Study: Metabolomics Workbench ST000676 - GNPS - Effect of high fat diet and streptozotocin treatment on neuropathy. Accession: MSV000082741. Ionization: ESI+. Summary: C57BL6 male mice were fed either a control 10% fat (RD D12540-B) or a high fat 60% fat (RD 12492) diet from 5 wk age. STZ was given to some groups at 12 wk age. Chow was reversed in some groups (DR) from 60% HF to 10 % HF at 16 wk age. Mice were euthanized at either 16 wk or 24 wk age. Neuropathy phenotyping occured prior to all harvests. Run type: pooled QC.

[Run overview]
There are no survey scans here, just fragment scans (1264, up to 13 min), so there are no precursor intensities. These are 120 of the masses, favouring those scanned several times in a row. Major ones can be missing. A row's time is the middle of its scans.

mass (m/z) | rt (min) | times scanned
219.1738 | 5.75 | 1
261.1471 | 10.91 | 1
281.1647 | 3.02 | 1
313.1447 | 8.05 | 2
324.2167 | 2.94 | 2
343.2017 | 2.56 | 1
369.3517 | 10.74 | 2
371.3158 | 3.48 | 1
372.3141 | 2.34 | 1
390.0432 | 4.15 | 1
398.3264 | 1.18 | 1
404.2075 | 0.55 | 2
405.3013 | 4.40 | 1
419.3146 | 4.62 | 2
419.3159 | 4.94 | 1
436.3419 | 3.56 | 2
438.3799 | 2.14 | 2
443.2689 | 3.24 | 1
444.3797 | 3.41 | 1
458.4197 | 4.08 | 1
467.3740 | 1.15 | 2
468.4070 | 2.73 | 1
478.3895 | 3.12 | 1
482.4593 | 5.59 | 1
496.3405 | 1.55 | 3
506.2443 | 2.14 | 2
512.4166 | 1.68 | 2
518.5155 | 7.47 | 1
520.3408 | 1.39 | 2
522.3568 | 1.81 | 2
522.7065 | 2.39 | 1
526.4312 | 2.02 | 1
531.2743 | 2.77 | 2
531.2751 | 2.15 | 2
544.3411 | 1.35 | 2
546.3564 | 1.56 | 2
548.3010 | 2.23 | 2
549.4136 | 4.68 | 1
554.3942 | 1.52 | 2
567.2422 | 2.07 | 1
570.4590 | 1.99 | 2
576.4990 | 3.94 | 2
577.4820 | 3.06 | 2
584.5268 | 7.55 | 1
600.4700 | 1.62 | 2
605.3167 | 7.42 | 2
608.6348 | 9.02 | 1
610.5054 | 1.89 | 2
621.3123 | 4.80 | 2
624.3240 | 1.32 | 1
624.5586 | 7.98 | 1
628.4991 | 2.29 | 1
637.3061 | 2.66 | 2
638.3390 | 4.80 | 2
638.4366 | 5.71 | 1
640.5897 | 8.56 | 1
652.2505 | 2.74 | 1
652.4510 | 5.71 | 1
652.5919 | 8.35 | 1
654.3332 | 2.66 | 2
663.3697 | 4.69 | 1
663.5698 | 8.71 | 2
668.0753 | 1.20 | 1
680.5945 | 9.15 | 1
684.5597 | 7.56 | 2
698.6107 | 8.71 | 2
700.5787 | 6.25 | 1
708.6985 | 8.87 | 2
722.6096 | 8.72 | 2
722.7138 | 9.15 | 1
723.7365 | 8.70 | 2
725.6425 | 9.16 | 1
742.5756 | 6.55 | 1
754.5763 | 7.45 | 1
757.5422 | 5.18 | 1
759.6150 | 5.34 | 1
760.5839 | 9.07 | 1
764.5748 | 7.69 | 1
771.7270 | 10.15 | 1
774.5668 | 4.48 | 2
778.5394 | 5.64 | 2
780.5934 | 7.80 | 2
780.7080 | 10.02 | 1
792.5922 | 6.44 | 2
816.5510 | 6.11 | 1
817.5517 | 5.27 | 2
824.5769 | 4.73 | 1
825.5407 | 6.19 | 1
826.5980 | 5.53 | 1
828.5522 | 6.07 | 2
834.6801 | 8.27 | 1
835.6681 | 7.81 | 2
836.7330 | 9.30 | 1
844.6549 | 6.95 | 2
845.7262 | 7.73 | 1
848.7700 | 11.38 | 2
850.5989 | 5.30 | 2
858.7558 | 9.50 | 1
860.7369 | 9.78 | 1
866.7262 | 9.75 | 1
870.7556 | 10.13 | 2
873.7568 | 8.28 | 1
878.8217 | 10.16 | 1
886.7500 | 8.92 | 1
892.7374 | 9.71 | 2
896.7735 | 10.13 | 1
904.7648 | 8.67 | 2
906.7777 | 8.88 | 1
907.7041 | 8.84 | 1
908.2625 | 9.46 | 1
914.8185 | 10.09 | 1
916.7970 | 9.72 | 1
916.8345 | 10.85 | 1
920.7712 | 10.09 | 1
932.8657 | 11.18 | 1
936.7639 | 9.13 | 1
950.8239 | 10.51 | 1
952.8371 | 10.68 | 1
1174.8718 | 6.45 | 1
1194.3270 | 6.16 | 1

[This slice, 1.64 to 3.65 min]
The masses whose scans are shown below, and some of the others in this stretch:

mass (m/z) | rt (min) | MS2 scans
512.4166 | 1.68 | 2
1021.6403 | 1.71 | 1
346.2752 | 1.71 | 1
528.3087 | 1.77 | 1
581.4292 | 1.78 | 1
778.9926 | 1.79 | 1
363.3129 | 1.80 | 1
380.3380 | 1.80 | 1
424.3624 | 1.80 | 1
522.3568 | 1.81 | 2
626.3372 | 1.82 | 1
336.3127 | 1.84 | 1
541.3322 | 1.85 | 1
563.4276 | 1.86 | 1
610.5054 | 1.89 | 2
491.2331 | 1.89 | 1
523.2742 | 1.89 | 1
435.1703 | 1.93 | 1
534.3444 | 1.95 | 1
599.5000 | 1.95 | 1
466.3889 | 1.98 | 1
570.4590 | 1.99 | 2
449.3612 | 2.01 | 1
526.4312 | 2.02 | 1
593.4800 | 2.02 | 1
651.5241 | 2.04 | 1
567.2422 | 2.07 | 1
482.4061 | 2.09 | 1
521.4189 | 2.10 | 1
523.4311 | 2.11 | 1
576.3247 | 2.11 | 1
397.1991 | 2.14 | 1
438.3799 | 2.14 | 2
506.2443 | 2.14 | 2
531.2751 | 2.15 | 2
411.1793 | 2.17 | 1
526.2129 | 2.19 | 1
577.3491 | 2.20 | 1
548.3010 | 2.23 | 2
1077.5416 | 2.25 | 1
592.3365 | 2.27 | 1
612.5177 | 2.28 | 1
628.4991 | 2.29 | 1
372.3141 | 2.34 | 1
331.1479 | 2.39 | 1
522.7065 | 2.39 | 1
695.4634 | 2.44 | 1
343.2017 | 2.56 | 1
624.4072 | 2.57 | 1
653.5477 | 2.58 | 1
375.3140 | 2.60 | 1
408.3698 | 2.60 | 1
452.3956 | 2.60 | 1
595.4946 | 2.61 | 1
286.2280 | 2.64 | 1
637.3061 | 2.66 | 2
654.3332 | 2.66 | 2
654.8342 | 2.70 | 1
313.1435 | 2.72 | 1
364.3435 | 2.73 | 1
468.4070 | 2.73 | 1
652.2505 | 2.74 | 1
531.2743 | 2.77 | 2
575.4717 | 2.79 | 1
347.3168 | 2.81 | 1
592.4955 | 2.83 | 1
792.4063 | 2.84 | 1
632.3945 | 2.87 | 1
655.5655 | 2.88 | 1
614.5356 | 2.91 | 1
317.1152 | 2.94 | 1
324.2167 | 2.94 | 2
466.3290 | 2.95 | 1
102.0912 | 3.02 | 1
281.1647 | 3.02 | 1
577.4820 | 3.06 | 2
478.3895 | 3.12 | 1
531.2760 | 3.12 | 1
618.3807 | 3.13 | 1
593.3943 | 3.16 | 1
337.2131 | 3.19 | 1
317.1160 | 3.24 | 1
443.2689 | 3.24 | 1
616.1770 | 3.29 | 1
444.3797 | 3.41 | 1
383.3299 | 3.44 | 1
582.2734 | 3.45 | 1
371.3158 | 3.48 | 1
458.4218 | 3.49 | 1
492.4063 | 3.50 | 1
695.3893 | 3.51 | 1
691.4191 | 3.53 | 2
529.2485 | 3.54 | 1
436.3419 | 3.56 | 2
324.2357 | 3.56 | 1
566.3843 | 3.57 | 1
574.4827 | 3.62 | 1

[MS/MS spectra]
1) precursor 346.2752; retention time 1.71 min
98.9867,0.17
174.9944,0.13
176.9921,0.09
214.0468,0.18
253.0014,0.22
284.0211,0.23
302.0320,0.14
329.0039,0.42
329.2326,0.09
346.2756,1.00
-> Ion formula probably C22H36NO2+.

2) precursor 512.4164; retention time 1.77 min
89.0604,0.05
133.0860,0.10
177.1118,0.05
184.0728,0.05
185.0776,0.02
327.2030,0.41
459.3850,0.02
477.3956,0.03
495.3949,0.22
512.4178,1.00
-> Ion formula probably C26H58NO8+. A better scan would help confirm this.

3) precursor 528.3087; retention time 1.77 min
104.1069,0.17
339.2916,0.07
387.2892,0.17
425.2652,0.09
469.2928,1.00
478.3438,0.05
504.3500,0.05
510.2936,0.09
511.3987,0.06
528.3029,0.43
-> Tentatively the lipid LPE 22:5 (C27H46NO7P, [M+H]+). A better scan would help confirm this.
Annotated peaks: 528.3029 = C27H47NO7P+ (precursor); 469.2928 = C25H44NO5P+•; 425.2652 = C20H42O7P+; 387.2892 = C25H39O3+; 104.1069 = C5H14NO+

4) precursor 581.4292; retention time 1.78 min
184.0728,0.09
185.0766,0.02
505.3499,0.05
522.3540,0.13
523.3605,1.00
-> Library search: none. Formula candidates: C31H57N4O6+ 0.13; C29H62N2O7P+ 0.10. Mass differences fit C3H9N to 522.3540.

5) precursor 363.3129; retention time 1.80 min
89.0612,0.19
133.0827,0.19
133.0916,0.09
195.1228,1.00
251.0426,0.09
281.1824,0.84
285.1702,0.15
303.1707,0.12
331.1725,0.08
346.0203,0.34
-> The ion is C20H43O5+. A better scan would help confirm this.

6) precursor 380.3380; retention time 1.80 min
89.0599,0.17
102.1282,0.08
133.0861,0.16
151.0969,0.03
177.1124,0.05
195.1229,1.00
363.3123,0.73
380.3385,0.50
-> Likely 3,6,9,12-Tetraoxatetracosan-1-ol, CCCCCCCCCCCCOCCOCCOCCOCCO or a close isomer (C20H42O5, [M+NH4]+).
Annotated peaks: 380.3385 = C20H46NO5+ (precursor); 195.1229 = C8H19O5+

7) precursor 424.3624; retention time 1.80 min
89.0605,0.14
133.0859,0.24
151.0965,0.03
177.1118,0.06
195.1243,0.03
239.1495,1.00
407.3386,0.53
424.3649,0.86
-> Likely Laureth-5, CCCCCCCCCCCCOCCOCCOCCOCCOCCO or a close isomer (C22H46O6, [M+NH4]+).
Annotated peaks: 424.3649 = C22H50NO6+ (precursor); 239.1495 = C10H23O6+

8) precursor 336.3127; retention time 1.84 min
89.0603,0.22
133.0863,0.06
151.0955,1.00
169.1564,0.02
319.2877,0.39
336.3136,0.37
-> Likely Triethylene Glycol Monododecyl Ether, CCCCCCCCCCCCOCCOCCOCCO or a close isomer (C18H38O4, [M+NH4]+). Likely class: Organooxygen compounds.
Annotated peaks: 336.3136 = C18H42NO4+ (precursor); 151.0955 = C6H15O4+

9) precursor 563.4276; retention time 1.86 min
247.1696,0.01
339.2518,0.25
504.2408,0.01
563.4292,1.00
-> Ion formula probably C32H60NaO6+. Another ion of the same compound would help confirm this.
Annotated peaks: 563.4292 = C32H60NaO6+ (precursor); 247.1696 = C16H23O2+

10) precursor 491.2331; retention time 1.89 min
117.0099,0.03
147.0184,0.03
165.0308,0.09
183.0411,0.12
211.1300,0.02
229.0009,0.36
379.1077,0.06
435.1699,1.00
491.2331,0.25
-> Ion formula probably C23H41O7P2+.
Annotated peaks: 491.2331 = C23H41O7P2+ (precursor); 435.1699 = C19H33O7P2+ loss of C4H8; 379.1077 = C15H25O7P2+; 165.0308 = C5H10O4P+

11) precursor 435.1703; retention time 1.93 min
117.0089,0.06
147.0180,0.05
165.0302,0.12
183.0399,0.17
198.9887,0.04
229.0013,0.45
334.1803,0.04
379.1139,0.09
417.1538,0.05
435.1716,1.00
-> Likely formula C19H32O7P2 ([M+H]+, ion C19H33O7P2+). A better scan would help confirm this.
Annotated peaks: 435.1716 = C19H33O7P2+ (precursor); 229.0013 = C5H11O6P2+; 165.0302 = C5H10O4P+
Structure candidates for C19H32O7P2 [M+H]+, most likely first: CC(C)(C)c1ccc(OP2OCC(CO)(COP(O)O)CO2)c(C(C)(C)C)c1 (in silico) 0.13; other 0.87

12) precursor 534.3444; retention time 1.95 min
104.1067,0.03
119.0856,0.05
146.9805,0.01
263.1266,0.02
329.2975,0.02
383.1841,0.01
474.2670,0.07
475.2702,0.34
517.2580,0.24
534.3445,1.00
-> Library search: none. No confident formula. Mass differences fit C3H9N to 475.2702. By mass alone: 119.0856 C9H11+, 104.1067 C5H14NO+.

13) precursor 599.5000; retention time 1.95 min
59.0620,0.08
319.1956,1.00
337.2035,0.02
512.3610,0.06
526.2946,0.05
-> Ion formula probably C34H67N2O6+. Another ion of the same compound would help confirm this.

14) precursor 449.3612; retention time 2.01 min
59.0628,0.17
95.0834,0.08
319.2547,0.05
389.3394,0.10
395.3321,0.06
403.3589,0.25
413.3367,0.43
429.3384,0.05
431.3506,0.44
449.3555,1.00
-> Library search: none. No confident formula. Mass differences fit H2O to 431.3506, C2H4O2 to 389.3394.

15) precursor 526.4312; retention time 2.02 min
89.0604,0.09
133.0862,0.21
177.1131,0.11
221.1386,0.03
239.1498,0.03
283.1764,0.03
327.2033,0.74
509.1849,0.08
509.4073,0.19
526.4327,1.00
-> Ion formula probably C27H60NO8+. A better scan would help confirm this.

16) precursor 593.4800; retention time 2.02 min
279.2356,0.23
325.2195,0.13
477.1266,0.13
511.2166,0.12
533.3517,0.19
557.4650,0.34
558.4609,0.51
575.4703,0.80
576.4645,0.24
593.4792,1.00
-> Ion formula probably C36H65O6+.

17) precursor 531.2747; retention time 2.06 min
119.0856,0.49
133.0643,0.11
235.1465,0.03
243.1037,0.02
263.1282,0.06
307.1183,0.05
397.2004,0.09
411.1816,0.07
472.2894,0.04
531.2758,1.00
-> Ion formula probably C33H39O6+. Another ion of the same compound would help confirm this.
Annotated peaks: 531.2758 = C33H39O6+ (precursor); 411.1816 = C24H27O6+; 397.2004 = C24H29O5+; 307.1183 = C16H19O6+; 263.1282 = C15H19O4+; 133.0643 = C9H9O+; 119.0856 = C9H11+

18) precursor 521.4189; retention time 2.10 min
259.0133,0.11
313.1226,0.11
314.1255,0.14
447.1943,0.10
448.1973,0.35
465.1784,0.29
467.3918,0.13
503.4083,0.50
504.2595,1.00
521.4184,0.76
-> Ion formula probably C32H57O5+. Much of the strong signal is not assigned to this ion.

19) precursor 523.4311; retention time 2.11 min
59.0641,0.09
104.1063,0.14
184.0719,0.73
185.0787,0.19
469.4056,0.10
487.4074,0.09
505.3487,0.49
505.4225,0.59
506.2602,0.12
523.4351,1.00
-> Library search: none. No confident formula. Mass differences fit 2 H2O to 487.4074. By mass alone: 104.1063 C5H14NO+.

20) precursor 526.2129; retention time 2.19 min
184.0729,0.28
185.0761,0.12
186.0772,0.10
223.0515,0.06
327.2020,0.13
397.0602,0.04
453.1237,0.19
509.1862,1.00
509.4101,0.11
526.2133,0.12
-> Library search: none. No confident formula. Mass differences fit NH3 to 509.1862.

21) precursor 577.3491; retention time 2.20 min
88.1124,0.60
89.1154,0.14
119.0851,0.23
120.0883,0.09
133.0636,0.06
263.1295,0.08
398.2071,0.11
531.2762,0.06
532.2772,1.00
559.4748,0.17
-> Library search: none. No confident formula. By mass alone: 119.0851 C9H11+, 88.1124 C5H14N+.

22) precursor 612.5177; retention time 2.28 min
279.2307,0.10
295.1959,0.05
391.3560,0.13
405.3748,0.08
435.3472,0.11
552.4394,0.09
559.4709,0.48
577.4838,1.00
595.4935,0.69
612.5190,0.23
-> Likely formula C36H66O6 ([M+NH4]+, ion C36H70NO6+).
Annotated peaks: 612.5190 = C36H70NO6+ (precursor); 595.4935 = C36H67O6+ loss of NH3; 577.4838 = C36H65O5+ loss of H2O + NH3; 559.4709 = C36H63O4+ loss of 2 H2O + NH3; 391.3560 = C26H47O2+; 279.2307 = C18H31O2+

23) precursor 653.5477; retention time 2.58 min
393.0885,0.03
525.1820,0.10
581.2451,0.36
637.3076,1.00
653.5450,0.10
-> The ion is C38H73N2O6+. Another ion of the same compound would help confirm this. Much of the strong signal is not assigned to this ion.

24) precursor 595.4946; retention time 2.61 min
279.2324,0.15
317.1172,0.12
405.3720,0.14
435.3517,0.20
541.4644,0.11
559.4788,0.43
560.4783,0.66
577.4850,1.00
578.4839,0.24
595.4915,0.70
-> Likely formula C36H66O6 ([M+H]+, ion C36H67O6+). A better scan would help confirm this.
Annotated peaks: 595.4915 = C36H67O6+ (precursor); 577.4850 = C36H65O5+ loss of H2O; 560.4783 = C36H64O4+•; 405.3720 = C27H49O2+; 279.2324 = C18H31O2+

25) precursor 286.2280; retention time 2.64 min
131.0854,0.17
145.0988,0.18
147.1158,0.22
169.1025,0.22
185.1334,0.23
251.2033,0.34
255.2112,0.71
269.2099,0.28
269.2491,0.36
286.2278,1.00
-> Ion formula probably C18H28N3+. Much of the strong signal is not assigned to this ion.

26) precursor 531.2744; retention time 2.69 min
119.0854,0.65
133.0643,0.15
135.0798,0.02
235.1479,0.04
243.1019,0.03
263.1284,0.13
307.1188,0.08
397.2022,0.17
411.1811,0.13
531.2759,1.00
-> Ion formula probably C33H39O6+. Another ion of the same compound would help confirm this.
Annotated peaks: 531.2759 = C33H39O6+ (precursor); 411.1811 = C24H27O6+; 397.2022 = C24H29O5+; 307.1188 = C16H19O6+; 263.1284 = C15H19O4+; 243.1019 = C15H15O3+; 235.1479 = C18H19+; 133.0643 = C9H9O+; 119.0854 = C9H11+

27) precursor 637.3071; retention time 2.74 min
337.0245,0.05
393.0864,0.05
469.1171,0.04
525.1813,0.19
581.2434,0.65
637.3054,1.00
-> Ion formula probably C33H51O8P2+. Another ion of the same compound would help confirm this.
Annotated peaks: 637.3054 = C33H51O8P2+ (precursor); 581.2434 = C29H43O8P2+ loss of C4H8; 525.1813 = C25H35O8P2+; 469.1171 = C21H27O8P2+; 393.0864 = C15H23O8P2+

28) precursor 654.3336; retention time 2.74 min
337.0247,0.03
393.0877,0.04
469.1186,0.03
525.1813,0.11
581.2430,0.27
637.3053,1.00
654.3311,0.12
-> [M+NH4]+ of C33H50O8P2; best candidate, uncertain: CC(C)(C)c1ccc(OP2(=O)OCC3(CO2)COP(=O)(Oc2ccc(C(C)(C)C)cc2C(C)(C)C)OC3)c(C(C)(C)C)c1.
Annotated peaks: 654.3311 = C33H54NO8P2+ (precursor); 637.3053 = C33H51O8P2+ loss of NH3; 581.2430 = C29H43O8P2+ loss of C4H11N; 525.1813 = C25H35O8P2+
Structure candidates for C33H50O8P2 [M+NH4]+, most likely first: CC(C)(C)c1ccc(OP2(=O)OCC3(CO2)COP(=O)(Oc2ccc(C(C)(C)C)cc2C(C)(C)C)OC3)c(C(C)(C)C)c1 0.63; other 0.37

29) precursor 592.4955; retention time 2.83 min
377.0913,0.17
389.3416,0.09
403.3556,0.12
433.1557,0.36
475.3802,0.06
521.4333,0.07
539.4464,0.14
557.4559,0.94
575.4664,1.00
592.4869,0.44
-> Likely formula C36H62O5 ([M+NH4]+, ion C36H66NO5+).
Annotated peaks: 592.4869 = C36H66NO5+ (precursor); 575.4664 = C36H63O5+ loss of NH3; 557.4559 = C36H61O4+ loss of H2O + NH3; 539.4464 = C36H59O3+ loss of 2 H2O + NH3; 521.4333 = C36H57O2+; 403.3556 = C27H47O2+; 389.3416 = C26H45O2+

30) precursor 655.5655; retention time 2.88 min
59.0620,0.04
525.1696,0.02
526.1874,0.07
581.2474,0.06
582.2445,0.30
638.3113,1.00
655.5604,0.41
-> Ion formula probably C38H75N2O6+. Another ion of the same compound would help confirm this. Much of the strong signal is not assigned to this ion.

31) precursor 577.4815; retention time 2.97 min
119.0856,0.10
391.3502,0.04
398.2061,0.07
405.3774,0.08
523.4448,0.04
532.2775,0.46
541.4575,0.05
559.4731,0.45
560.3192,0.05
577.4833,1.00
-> Ion formula probably C36H65O5+. A better scan would help confirm this.

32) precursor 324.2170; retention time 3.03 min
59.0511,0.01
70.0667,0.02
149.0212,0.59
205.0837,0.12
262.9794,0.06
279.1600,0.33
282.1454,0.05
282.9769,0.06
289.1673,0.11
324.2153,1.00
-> Ion formula probably C18H30NO4+. A better scan would help confirm this.

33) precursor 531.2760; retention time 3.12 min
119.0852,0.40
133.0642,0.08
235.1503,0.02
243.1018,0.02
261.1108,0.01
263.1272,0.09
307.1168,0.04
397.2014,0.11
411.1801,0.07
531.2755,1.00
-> Ion formula probably C33H39O6+. Another ion of the same compound would help confirm this.
Annotated peaks: 531.2755 = C33H39O6+ (precursor); 411.1801 = C24H27O6+; 397.2014 = C24H29O5+; 307.1168 = C16H19O6+; 263.1272 = C15H19O4+; 243.1018 = C15H15O3+; 133.0642 = C9H9O+; 119.0852 = C9H11+

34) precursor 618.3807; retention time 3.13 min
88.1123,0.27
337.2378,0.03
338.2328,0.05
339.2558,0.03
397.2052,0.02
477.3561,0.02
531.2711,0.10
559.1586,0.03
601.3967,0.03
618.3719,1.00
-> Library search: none. Formula candidates: C38H52NO6+ 0.51. Assuming C38H52NO6+: assigned product ions: 531.2711 C33H39O6+, 338.2328 C19H32NO4+, 337.2378 C20H33O4+, 88.1123 C5H14N+.

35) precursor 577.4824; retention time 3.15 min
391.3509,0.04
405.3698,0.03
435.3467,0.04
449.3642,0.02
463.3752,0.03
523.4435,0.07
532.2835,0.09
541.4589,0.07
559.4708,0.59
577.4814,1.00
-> Ion formula probably C36H65O5+. A better scan would help confirm this.
Annotated peaks: 577.4814 = C36H65O5+ (precursor); 559.4708 = C36H63O4+ loss of H2O; 541.4589 = C36H61O3+ loss of 2 H2O; 435.3467 = C27H47O4+

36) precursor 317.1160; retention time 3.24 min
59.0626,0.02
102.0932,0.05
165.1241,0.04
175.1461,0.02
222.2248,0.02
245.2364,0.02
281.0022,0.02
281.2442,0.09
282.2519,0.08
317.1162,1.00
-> Ion formula probably C16H22KO4+. Another ion of the same compound would help confirm this.

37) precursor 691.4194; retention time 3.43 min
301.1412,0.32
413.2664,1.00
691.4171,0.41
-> Ion formula probably C40H60NaO8+.
Annotated peaks: 691.4171 = C40H60NaO8+ (precursor); 301.1412 = C16H22NaO4+

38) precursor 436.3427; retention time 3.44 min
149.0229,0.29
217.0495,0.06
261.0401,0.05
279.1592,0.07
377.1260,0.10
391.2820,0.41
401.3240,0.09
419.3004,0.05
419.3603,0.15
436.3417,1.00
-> Likely formula C26H42O4 ([M+NH4]+, ion C26H46NO4+). A better scan would help confirm this.
Annotated peaks: 436.3417 = C26H46NO4+ (precursor); 391.2820 = C24H39O4+ loss of C2H7N; 279.1592 = C16H23O4+; 149.0229 = C8H5O3+

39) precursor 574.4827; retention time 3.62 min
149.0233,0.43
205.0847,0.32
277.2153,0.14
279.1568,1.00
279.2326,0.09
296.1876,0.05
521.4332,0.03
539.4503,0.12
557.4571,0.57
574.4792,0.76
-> Ion formula probably C36H64NO4+.
Annotated peaks: 574.4792 = C36H64NO4+ (precursor); 557.4571 = C36H61O4+ loss of NH3; 279.2326 = C18H31O2+; 277.2153 = C18H29O2+; 205.0847 = C12H13O3+; 149.0233 = C8H5O3+

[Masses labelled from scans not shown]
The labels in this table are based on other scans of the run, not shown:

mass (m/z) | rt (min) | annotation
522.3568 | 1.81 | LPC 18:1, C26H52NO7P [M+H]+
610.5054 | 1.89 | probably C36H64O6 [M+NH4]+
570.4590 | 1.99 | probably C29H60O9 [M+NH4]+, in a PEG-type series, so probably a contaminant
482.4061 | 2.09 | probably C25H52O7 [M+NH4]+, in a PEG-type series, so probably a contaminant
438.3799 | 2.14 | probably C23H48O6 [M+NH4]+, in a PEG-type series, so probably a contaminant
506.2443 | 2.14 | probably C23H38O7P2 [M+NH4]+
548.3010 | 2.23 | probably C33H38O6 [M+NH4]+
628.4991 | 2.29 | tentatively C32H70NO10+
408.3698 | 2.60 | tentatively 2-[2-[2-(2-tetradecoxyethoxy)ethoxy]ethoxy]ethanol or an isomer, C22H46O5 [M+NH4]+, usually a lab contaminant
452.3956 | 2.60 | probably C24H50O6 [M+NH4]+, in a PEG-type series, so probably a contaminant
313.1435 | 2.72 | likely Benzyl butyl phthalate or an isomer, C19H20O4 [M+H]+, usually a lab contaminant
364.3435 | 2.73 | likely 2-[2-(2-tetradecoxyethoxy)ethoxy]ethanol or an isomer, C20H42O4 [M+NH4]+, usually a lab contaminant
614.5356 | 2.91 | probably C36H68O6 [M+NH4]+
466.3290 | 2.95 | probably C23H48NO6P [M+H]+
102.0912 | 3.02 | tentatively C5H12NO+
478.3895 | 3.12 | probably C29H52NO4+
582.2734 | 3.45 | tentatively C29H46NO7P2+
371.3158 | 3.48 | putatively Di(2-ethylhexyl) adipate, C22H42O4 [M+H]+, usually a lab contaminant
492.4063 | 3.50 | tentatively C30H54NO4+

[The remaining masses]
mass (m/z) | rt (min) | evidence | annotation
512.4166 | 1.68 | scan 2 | tentatively C26H58NO8+, in a PEG-type series, so probably a contaminant
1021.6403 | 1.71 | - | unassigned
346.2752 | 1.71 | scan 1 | tentatively C22H36NO2+
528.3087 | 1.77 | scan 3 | tentatively LPE 22:5, C27H46NO7P [M+H]+
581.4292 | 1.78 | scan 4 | unassigned
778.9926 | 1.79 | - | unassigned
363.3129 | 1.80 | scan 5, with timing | probably [M+H]+ of the molecule that gives 380.3380 (likely 3,6,9,12-Tetraoxatetracosan-1-ol or an isomer), usually a lab contaminant
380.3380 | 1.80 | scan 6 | likely 3,6,9,12-Tetraoxatetracosan-1-ol or an isomer, C20H42O5 [M+NH4]+, usually a lab contaminant
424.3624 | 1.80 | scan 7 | likely Laureth-5 or an isomer, C22H46O6 [M+NH4]+, usually a lab contaminant
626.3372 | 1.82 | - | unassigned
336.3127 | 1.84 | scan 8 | likely Triethylene Glycol Monododecyl Ether or an isomer, C18H38O4 [M+NH4]+, usually a lab contaminant
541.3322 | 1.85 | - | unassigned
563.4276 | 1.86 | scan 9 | tentatively C32H60NaO6+
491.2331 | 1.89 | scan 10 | tentatively C23H41O7P2+
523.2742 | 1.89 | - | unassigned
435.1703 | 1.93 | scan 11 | probably C19H32O7P2 [M+H]+
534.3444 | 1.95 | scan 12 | unassigned
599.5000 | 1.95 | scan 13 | tentatively C34H67N2O6+
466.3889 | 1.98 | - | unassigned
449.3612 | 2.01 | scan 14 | unassigned
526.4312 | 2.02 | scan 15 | tentatively C27H60NO8+, in a PEG-type series, so probably a contaminant
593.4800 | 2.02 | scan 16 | tentatively C36H65O6+
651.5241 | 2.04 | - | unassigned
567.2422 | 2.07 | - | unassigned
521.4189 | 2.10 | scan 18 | tentatively C32H57O5+ (the spectrum may be mixed)
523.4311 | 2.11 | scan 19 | unassigned
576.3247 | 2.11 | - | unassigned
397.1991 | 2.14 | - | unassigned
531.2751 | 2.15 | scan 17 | tentatively C33H39O6+
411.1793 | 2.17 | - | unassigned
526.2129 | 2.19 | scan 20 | unassigned
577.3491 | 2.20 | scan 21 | unassigned
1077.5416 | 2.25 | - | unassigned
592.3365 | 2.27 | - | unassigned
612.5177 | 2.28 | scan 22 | probably C36H66O6 [M+NH4]+
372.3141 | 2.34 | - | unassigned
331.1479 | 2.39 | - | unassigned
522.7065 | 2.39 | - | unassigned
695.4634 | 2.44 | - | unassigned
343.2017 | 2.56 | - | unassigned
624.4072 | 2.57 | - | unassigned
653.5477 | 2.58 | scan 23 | probably C38H73N2O6+ (the spectrum may be mixed)
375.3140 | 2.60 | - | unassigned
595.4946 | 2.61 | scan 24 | probably C36H66O6 [M+H]+
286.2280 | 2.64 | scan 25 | tentatively C18H28N3+ (the spectrum may be mixed)
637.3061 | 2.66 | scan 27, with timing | probably [M+H]+ of the molecule that gives 654.3332 (C33H50O8P2), usually a lab contaminant
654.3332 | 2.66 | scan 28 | tentatively CC(C)(C)c1ccc(OP2(=O)OCC3(CO2)COP(=O)(Oc2ccc(C(C)(C)C)cc2C(C)(C)C)OC3)c(C(C)(C)C)c1, C33H50O8P2 [M+NH4]+, usually a lab contaminant
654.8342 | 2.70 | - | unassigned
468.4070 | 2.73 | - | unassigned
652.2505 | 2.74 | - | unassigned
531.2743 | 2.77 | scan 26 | tentatively C33H39O6+
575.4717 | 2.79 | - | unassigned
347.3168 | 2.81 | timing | probably [M+H]+ of the molecule that gives 364.3435 (likely 2-[2-(2-tetradecoxyethoxy)ethoxy]ethanol or an isomer), usually a lab contaminant
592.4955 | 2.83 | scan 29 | probably C36H62O5 [M+NH4]+
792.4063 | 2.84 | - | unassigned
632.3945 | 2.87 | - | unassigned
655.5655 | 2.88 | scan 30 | tentatively C38H75N2O6+ (the spectrum may be mixed)
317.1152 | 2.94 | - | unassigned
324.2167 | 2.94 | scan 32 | tentatively C18H30NO4+
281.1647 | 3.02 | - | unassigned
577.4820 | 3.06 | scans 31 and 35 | tentatively C36H65O5+
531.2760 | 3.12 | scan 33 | tentatively C33H39O6+
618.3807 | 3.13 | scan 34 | unassigned
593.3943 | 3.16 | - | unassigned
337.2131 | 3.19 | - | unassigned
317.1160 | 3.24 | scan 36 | tentatively C16H22KO4+
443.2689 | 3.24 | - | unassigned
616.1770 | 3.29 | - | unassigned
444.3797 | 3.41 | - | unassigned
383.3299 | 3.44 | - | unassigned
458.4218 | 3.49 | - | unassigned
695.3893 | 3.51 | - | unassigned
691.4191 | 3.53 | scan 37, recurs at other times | tentatively C40H60NaO8+ (perhaps background, or a peak's tail)
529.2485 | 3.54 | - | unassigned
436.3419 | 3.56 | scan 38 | probably C26H42O4 [M+NH4]+
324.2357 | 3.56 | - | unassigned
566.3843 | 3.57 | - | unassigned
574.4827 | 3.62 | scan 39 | tentatively C36H64NO4+

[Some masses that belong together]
- At 1.80 min, 2 masses probably come from one molecule, likely 3,6,9,12-Tetraoxatetracosan-1-ol or an isomer (C20H42O5), usually a lab contaminant: 380.3380 [M+NH4]+ and 363.3129 [M+H]+.
- At 2.66 min, 2 masses probably come from one molecule, tentatively CC(C)(C)c1ccc(OP2(=O)OCC3(CO2)COP(=O)(Oc2ccc(C(C)(C)C)cc2C(C)(C)C)OC3)c(C(C)(C)C)c1 (C33H50O8P2), usually a lab contaminant: 654.3332 [M+NH4]+ and 637.3061 [M+H]+.
- At 2.73 min, 2 masses probably come from one molecule, likely 2-[2-(2-tetradecoxyethoxy)ethoxy]ethanol or an isomer (C20H42O4), usually a lab contaminant: 364.3435 [M+NH4]+ and 347.3168 [M+H]+.